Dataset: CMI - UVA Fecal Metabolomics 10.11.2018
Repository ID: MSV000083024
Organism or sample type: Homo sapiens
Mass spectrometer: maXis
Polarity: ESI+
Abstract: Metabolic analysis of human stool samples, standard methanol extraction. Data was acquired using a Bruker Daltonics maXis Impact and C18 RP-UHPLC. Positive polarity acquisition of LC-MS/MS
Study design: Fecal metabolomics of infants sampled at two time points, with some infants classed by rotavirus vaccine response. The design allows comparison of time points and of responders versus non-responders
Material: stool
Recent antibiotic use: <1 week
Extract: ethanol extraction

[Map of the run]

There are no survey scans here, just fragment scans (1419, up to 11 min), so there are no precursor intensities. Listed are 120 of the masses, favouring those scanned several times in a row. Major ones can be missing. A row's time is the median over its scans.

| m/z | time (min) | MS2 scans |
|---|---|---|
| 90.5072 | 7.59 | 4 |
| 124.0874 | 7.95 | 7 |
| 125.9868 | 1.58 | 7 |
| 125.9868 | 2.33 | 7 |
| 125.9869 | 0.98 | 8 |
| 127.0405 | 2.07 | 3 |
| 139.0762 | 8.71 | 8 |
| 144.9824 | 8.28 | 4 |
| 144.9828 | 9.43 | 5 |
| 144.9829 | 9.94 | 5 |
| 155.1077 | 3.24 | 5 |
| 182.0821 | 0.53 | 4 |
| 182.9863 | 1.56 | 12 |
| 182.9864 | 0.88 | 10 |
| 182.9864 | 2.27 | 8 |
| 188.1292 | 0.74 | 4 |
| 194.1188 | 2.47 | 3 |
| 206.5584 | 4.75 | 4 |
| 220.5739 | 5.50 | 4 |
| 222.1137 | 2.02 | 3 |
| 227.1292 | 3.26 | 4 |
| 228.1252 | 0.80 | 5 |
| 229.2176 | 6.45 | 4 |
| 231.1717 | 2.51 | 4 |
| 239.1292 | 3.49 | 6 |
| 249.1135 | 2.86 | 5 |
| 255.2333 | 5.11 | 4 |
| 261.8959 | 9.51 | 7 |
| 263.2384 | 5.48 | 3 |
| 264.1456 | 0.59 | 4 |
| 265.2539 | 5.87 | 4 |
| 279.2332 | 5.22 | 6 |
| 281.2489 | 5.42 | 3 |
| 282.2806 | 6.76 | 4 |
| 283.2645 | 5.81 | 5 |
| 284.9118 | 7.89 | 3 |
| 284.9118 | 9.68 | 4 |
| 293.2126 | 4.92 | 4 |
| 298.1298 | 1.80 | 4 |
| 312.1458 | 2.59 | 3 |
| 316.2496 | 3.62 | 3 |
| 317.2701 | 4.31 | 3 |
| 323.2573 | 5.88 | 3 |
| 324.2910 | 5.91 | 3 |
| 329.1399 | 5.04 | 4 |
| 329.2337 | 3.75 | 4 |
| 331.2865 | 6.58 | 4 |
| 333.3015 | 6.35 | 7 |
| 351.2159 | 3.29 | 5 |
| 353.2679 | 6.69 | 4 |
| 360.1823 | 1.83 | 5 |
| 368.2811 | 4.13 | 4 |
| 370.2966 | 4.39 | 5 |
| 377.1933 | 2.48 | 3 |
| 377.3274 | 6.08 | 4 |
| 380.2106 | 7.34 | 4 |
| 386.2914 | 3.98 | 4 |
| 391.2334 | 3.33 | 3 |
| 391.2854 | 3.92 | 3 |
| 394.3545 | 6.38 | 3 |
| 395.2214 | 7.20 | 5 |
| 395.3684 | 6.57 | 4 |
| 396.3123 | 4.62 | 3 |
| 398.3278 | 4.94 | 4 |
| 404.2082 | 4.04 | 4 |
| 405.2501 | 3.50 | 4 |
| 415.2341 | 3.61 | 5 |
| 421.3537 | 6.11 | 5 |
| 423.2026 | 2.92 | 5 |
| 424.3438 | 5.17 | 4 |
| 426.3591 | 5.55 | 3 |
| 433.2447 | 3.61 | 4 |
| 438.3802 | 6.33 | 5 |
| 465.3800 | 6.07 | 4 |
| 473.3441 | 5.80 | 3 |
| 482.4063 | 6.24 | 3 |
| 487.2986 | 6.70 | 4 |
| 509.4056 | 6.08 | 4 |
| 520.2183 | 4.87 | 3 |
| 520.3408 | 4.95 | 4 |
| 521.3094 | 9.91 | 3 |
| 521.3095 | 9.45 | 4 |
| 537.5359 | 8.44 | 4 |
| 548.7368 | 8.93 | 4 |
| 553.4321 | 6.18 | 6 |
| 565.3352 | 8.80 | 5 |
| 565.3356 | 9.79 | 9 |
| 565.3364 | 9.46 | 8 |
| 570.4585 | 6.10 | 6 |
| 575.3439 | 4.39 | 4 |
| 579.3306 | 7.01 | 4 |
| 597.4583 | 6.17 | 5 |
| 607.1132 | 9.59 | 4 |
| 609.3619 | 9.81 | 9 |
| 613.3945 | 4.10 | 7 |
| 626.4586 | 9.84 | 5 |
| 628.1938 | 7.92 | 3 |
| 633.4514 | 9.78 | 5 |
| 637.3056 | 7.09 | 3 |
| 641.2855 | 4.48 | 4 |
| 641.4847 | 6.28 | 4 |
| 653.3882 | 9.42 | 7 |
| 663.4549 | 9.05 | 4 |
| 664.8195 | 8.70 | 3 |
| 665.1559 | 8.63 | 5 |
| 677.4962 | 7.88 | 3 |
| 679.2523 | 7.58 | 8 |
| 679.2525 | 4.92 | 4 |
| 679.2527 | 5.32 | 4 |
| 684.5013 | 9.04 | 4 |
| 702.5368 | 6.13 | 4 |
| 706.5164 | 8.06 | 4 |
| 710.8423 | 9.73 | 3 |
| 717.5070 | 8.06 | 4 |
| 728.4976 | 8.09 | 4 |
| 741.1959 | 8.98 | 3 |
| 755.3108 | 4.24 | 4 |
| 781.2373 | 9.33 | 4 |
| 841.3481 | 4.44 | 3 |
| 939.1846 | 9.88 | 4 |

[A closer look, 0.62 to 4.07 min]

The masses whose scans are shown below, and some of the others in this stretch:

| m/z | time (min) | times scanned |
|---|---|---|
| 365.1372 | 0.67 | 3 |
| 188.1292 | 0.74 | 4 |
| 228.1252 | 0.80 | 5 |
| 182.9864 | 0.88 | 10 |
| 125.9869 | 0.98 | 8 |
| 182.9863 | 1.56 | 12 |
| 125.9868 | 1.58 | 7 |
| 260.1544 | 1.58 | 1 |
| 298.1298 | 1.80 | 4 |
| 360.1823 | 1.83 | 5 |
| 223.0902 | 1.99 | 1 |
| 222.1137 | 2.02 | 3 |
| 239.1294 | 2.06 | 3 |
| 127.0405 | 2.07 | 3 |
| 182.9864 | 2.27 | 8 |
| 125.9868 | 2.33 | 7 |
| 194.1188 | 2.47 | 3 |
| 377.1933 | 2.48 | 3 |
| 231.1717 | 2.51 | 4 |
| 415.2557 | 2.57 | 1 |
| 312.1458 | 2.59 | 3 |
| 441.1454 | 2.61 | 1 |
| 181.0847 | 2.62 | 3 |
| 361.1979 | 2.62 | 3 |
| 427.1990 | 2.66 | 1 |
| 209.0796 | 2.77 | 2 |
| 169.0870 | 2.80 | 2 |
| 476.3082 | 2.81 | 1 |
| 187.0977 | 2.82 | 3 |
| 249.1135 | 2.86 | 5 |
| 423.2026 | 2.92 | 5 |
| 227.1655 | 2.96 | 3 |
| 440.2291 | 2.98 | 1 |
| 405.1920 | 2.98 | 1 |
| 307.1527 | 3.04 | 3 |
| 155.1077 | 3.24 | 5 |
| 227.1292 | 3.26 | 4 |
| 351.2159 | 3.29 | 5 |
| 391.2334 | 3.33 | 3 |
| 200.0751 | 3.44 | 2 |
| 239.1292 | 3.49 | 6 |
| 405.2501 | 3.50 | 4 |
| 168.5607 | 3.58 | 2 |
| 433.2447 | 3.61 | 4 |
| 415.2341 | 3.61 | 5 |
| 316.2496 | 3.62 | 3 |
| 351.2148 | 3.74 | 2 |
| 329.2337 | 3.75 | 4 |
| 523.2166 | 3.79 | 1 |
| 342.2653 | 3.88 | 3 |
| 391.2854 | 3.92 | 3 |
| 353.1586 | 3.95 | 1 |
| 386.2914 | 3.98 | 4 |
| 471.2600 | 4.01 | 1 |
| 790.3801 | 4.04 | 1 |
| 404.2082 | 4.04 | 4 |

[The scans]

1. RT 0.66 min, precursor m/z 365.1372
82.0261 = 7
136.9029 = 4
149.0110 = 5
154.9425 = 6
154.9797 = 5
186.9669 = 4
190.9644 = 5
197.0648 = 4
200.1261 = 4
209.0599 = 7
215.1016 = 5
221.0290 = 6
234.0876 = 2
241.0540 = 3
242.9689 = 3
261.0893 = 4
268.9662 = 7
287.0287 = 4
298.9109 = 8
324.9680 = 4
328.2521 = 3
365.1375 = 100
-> Ion formula probably C20H22NaO5+. A better scan would help confirm this.

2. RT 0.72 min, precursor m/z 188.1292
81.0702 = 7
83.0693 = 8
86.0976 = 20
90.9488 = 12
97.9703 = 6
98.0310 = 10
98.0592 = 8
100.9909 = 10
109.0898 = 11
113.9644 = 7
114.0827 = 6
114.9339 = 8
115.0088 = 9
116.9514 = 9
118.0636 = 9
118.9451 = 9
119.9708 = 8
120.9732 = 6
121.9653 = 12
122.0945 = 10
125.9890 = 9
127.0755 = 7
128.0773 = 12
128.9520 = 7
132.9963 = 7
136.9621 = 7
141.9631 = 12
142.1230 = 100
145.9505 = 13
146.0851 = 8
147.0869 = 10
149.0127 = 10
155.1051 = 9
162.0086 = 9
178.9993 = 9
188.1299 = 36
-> C9H18NO3+; most likely C9H17NO3 as [M+H]+. No structure assigned.
Annotated peaks: 81.0702 C6H9+ (C3H9NO3 lost); 86.0976 C5H12N+ (C4H6O3 lost); 127.0755 C7H11O2+ (C2H7NO lost); 142.1230 C8H16NO+ (CH2O2 lost); 188.1299 precursor

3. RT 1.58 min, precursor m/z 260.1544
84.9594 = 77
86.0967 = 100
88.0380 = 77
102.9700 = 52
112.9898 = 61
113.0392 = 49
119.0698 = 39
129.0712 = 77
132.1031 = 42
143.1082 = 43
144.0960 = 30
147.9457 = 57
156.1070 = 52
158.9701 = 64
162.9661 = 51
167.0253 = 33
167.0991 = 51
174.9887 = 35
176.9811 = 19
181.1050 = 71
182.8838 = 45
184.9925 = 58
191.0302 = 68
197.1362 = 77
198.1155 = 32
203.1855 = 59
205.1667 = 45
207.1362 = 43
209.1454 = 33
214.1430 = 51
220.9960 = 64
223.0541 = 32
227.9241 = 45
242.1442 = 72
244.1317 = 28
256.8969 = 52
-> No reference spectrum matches. No confident formula. Mass differences fit H2O to 242.1442. Low-mass fragments fit 86.0967 C5H12N+.

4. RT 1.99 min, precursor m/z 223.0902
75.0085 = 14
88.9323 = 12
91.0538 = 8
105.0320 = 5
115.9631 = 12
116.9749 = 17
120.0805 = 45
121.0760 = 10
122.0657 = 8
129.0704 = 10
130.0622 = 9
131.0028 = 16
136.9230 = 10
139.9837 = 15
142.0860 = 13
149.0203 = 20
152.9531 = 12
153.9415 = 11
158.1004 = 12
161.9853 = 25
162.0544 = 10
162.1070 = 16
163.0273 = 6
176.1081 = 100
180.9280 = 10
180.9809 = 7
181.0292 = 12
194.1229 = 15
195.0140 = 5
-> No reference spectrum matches. No confident formula. Low-mass fragments fit 129.0704 C10H9+, 121.0760 C7H9N2+, 120.0805 C8H10N+, 91.0538 C7H7+.

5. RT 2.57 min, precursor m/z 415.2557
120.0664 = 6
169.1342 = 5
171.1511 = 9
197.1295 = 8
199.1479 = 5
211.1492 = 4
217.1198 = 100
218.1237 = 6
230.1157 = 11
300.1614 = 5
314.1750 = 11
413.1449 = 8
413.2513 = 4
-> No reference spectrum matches. No confident formula. Low-mass fragments fit 169.1342 C9H17N2O+, 120.0664 C4H10NO3+.

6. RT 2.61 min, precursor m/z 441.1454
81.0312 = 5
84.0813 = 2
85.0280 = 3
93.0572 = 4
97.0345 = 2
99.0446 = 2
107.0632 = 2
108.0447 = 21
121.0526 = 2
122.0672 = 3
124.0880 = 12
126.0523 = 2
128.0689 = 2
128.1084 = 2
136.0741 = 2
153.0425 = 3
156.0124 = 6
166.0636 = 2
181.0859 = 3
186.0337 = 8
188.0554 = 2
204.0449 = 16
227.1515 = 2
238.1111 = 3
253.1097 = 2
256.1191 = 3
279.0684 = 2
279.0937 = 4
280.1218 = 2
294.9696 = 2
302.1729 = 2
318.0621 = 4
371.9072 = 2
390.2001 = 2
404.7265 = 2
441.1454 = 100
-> Likely Cc1cc(C)nc(NS(=O)(=O)c2ccc(NC3OC(CO)C(O)C(O)C3O)cc2)n1 (C18H24N4O7S, [M+H]+).
Ranked candidates for C18H24N4O7S [M+H]+: Cc1cc(C)nc(NS(=O)(=O)c2ccc(NC3OC(CO)C(O)C(O)C3O)cc2)n1, p=71%; not listed, p=29%
Annotated peaks: 84.0813 C5H10N+; 85.0280 C4H5O2+; 93.0572 C6H7N+•; 99.0446 C5H7O2+; 107.0632 C3H11N2S+; 108.0447 C6H6NO+; 124.0880 C6H10N3+ (*Nc1nc(C)cc(C)n1); 128.1084 C7H14NO+; 153.0425 C7H7NO3+•; 156.0124 C6H6NO2S+; 181.0859 C10H13O3+; 188.0554 C7H10NO5+; 227.1515 C10H19N4O2+; 238.1111 C9H20NO4S+; 253.1097 C14H13N4O+; 256.1191 C12H18NO5+ (*c1ccc(NC2OC(CO)C(O)C(O)C2O)cc1); 279.0937 C8H15N4O7+ (C10H10S lost); 318.0621 C15H12NO7+; 441.1454 precursor

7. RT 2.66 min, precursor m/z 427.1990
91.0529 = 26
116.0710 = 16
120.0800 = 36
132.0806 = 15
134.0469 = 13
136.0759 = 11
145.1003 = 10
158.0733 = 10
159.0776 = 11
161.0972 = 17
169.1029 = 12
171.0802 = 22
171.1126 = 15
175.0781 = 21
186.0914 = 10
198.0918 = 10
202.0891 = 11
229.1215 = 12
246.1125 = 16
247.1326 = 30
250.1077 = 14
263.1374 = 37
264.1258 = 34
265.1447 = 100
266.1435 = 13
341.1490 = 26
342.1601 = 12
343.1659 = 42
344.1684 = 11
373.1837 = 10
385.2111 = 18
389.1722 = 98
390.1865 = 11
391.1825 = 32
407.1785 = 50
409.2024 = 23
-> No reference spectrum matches. No confident formula. Mass differences fit C6H10O5 to 265.1447. Low-mass fragments fit 132.0806 C9H10N+, 116.0710 C5H10NO2+.

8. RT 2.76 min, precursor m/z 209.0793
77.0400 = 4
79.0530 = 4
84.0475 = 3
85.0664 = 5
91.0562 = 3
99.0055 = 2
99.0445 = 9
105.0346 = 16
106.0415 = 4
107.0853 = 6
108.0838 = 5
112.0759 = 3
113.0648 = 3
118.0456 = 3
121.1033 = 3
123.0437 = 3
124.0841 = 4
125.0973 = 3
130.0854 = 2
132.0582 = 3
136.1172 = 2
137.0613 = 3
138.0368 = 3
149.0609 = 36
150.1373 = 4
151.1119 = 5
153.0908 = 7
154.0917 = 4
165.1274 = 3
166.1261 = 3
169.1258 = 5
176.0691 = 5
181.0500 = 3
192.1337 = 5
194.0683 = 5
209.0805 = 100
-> Ion formula probably C9H14NaO4+.
Annotated peaks: 99.0055 C2H4NaO3+ (C7H10O lost); 99.0445 C5H7O2+ (C4H7NaO2 lost); 105.0346 C7H5O+; 107.0853 C8H11+ (CH3NaO4 lost); 123.0437 C7H7O2+; 125.0973 C8H13O+ (CHNaO3 lost); 149.0609 C9H9O2+; 209.0805 precursor

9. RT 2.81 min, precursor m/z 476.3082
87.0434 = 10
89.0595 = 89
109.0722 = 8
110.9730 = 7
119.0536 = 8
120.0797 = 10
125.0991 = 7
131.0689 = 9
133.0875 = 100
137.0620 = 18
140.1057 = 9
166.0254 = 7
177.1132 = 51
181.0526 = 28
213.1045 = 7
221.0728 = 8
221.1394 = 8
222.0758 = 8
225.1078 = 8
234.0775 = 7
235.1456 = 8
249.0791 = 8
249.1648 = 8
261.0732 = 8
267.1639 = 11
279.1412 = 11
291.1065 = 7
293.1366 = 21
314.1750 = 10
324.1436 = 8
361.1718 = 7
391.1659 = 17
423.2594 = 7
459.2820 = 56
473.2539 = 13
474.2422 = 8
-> Ion formula probably C20H46NO11+.

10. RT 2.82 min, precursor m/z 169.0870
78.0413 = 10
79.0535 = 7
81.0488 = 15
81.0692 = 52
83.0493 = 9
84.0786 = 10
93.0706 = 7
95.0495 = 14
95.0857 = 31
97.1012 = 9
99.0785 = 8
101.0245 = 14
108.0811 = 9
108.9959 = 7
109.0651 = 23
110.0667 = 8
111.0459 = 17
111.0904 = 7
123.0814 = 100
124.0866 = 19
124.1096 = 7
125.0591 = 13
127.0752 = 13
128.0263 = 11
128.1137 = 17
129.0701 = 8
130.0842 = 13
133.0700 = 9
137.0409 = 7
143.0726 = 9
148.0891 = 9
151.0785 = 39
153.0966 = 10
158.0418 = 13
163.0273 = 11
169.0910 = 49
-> C9H13O3+; most likely C9H12O3 as [M+H]+. No structure assigned.
Annotated peaks: 81.0692 C6H9+ (C3H4O3 lost); 83.0493 C5H7O+ (C4H6O2 lost); 93.0706 C7H9+ (C2H4O3 lost); 95.0495 C6H7O+ (C3H6O2 lost); 95.0857 C7H11+ (C2H2O3 lost); 97.1012 C7H13+ (C2O3 lost); 101.0245 C4H5O3+ (C5H8 lost); 109.0651 C7H9O+ (C2H4O2 lost); 123.0814 C8H11O+ (CH2O2 lost); 127.0752 C7H11O2+ (C2H2O lost)

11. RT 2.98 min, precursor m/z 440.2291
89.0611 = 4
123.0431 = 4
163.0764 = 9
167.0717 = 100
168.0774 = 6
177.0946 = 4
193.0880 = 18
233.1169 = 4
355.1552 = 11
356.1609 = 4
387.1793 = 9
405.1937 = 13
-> Ion formula probably C22H34NO8+. This ion alone may not settle the call.
Annotated peaks: 163.0764 C10H11O2+; 167.0717 C9H11O3+; 233.1169 C14H17O3+; 355.1552 C21H23O5+; 405.1937 C22H29O7+ (H2O + NH3 lost)

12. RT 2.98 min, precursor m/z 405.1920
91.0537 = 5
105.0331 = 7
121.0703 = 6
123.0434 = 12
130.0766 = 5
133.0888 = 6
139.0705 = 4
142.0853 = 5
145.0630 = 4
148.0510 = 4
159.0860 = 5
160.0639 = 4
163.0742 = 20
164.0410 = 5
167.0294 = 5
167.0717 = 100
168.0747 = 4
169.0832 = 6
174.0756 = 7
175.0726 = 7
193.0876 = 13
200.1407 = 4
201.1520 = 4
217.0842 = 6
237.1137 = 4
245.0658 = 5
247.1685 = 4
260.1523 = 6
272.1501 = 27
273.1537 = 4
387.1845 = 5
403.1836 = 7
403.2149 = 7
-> C22H29O7+; most likely C22H28O7 as [M+H]+. No structure assigned.
Annotated peaks: 91.0537 C7H7+; 105.0331 C7H5O+; 167.0717 C9H11O3+; 193.0876 C11H13O3+; 237.1137 C13H17O4+ (C9H12O3 lost); 245.0658 C10H13O7+ (C12H16 lost)

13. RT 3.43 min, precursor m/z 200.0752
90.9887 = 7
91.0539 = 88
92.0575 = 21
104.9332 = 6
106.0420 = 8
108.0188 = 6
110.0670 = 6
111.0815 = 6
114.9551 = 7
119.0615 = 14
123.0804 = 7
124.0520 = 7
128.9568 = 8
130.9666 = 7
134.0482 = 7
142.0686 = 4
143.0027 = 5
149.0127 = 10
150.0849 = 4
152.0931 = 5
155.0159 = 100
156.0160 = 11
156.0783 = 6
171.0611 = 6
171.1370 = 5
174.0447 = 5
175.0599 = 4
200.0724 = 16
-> Ion formula C9H14NO2S+; adduct and structure open. A better scan would help confirm this.
Annotated peaks: 91.0539 C7H7+ (C2H7NO2S lost); 111.0815 C7H11O+ (C2H3NOS lost); 123.0804 C8H11O+ (CH3NOS lost); 142.0686 C7H12NS+ (C2H2O2 lost); 155.0159 C7H7O2S+ (C2H7N lost); 200.0724 precursor

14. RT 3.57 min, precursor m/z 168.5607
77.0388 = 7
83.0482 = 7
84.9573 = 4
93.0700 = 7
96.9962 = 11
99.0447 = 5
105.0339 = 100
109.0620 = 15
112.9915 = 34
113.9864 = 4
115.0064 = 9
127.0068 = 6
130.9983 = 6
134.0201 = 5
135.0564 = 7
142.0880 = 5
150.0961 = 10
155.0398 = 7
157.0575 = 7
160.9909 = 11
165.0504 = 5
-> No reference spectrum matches. No confident formula.

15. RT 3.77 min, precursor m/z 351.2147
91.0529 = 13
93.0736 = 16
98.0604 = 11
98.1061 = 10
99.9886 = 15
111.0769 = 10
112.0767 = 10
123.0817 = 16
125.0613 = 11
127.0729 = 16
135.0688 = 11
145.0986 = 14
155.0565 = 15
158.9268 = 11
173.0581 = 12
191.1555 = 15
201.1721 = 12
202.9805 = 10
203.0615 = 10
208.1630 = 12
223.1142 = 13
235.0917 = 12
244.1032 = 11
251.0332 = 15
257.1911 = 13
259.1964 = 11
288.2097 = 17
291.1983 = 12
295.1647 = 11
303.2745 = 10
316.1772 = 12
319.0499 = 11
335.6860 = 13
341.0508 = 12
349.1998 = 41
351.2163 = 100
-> Ion formula probably C18H32NaO5+. This ion alone may not settle the call.

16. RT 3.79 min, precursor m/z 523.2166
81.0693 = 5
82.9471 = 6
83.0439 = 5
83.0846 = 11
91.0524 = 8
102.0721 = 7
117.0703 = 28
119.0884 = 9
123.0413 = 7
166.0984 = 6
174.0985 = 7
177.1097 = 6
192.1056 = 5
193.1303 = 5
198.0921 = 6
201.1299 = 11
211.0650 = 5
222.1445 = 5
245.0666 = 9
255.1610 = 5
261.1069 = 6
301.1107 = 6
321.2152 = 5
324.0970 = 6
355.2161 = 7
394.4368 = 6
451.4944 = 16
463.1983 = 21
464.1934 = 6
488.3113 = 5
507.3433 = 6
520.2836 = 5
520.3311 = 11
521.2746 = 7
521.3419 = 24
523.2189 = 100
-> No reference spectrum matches. No confident formula. Low-mass fragments fit 117.0703 C9H9+.

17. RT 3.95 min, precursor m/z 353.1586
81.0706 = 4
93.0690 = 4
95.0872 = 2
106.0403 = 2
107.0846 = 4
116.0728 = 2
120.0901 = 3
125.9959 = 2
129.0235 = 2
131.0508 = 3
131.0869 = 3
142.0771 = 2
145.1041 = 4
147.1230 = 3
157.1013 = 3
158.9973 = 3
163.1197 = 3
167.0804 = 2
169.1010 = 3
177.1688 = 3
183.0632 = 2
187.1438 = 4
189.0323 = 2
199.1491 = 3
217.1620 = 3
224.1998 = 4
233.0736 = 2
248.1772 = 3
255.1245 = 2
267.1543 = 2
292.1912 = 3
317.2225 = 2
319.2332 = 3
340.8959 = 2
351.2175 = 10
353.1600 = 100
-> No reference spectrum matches. No confident formula. Low-mass fragments fit 169.1010 C13H13+, 157.1013 C12H13+, 106.0403 C5H4N3+, 81.0706 C6H9+.

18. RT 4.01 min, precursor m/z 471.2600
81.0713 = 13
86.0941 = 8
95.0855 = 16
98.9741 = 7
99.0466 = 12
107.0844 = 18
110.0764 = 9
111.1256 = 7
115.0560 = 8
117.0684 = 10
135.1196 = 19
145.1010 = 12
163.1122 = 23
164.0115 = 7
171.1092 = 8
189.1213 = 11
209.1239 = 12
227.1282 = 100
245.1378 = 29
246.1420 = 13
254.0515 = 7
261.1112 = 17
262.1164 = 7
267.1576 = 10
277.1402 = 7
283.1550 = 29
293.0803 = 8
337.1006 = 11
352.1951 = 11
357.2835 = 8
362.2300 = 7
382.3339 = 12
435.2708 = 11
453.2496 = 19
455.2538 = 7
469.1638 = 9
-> Ion formula probably C24H39O9+.
Annotated peaks: 95.0855 C7H11+; 145.1010 C11H13+; 163.1122 C11H15O+; 227.1282 C12H19O4+; 283.1550 C15H23O5+ (C9H16O4 lost); 453.2496 C24H37O8+ (H2O lost)

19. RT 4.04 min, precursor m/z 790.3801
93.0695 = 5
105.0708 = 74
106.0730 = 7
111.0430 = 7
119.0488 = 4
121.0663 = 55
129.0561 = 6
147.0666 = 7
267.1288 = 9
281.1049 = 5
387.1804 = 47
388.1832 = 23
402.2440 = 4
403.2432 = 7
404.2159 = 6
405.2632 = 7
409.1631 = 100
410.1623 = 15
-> Ion formula probably C44H56NO12+. This ion alone may not settle the call.
Annotated peaks: 93.0695 C7H9+; 105.0708 C8H9+; 119.0488 C8H7O+; 147.0666 C6H11O4+; 387.1804 C22H27O6+; 402.2440 C27H32NO2+; 403.2432 C31H31+; 404.2159 C15H34NO11+; 405.2632 C24H37O5+; 410.1623 C23H24NO6+

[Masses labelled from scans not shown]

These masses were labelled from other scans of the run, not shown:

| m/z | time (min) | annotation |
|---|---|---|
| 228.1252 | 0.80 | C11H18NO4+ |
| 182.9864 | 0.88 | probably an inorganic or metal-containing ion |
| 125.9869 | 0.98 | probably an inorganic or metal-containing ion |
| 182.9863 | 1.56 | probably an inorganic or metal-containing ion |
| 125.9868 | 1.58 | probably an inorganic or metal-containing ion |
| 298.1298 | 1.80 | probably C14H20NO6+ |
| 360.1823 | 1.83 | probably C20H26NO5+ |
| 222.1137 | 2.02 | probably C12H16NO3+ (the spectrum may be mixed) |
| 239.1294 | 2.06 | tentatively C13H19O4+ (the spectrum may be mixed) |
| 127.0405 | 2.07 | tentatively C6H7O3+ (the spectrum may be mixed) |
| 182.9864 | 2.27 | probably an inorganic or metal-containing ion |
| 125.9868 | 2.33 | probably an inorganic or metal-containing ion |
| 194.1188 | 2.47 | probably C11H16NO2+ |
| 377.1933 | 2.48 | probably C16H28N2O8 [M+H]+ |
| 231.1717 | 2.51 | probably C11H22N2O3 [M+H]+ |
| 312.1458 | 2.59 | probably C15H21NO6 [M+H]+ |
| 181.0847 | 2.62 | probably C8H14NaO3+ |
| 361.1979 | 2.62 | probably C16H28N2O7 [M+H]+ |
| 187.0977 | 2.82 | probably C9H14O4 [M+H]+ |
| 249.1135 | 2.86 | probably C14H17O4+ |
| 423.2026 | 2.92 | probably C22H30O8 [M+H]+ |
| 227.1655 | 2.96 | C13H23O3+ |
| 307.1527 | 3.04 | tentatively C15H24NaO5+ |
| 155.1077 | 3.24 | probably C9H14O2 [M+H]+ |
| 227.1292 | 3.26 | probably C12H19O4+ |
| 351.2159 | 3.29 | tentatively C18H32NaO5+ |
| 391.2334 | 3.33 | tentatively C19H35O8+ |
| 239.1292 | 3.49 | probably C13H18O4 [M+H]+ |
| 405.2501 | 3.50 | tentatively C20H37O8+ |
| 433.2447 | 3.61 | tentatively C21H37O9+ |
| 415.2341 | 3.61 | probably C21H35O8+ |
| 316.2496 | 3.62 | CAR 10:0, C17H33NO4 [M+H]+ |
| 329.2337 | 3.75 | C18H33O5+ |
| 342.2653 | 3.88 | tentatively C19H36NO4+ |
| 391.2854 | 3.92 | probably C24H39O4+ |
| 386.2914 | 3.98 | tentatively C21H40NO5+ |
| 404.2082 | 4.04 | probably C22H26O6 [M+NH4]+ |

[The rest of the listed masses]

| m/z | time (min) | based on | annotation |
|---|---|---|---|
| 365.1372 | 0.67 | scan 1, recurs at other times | tentatively C20H22NaO5+ (perhaps background, or a peak's tail) |
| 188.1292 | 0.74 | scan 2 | probably C9H17NO3 [M+H]+ |
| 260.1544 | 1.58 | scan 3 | unlabelled |
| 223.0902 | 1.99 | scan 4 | unlabelled |
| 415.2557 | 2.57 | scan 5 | unlabelled |
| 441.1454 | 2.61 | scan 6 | likely Cc1cc(C)nc(NS(=O)(=O)c2ccc(NC3OC(CO)C(O)C(O)C3O)cc2)n1, C18H24N4O7S [M+H]+ |
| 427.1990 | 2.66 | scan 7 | unlabelled |
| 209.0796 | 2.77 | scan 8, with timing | probably [M+Na]+ of the molecule that gives 187.0977 (C9H14O4) |
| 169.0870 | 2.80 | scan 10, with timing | probably [M+H-H2O]+ of the molecule that gives 187.0977 (C9H14O4) |
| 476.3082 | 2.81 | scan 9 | tentatively C20H46NO11+ |
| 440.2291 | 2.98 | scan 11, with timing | probably [M+NH4]+ of the molecule that gives 423.2026 (C22H30O8) |
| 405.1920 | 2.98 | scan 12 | probably C22H28O7 [M+H]+ |
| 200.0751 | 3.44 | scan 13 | probably C9H14NO2S+ |
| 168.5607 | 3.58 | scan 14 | unlabelled |
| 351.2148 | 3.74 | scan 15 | tentatively C18H32NaO5+ |
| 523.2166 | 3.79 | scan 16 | unlabelled |
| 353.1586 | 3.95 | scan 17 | unlabelled |
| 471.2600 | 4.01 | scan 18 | tentatively C24H39O9+ |
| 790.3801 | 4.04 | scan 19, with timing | probably [2M+NH4]+ of the molecule that gives 404.2082 (C22H26O6) |

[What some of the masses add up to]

- At 2.82 min, 3 masses probably come from one molecule, C9H14O4: 187.0977 [M+H]+, 209.0796 [M+Na]+ and 169.0870 [M+H-H2O]+.
- At 2.92 min, 2 masses probably come from one molecule, C22H30O8: 423.2026 [M+H]+ and 440.2291 [M+NH4]+.
- At 4.04 min, 2 masses probably come from one molecule, C22H26O6: 404.2082 [M+NH4]+ and 790.3801 [2M+NH4]+.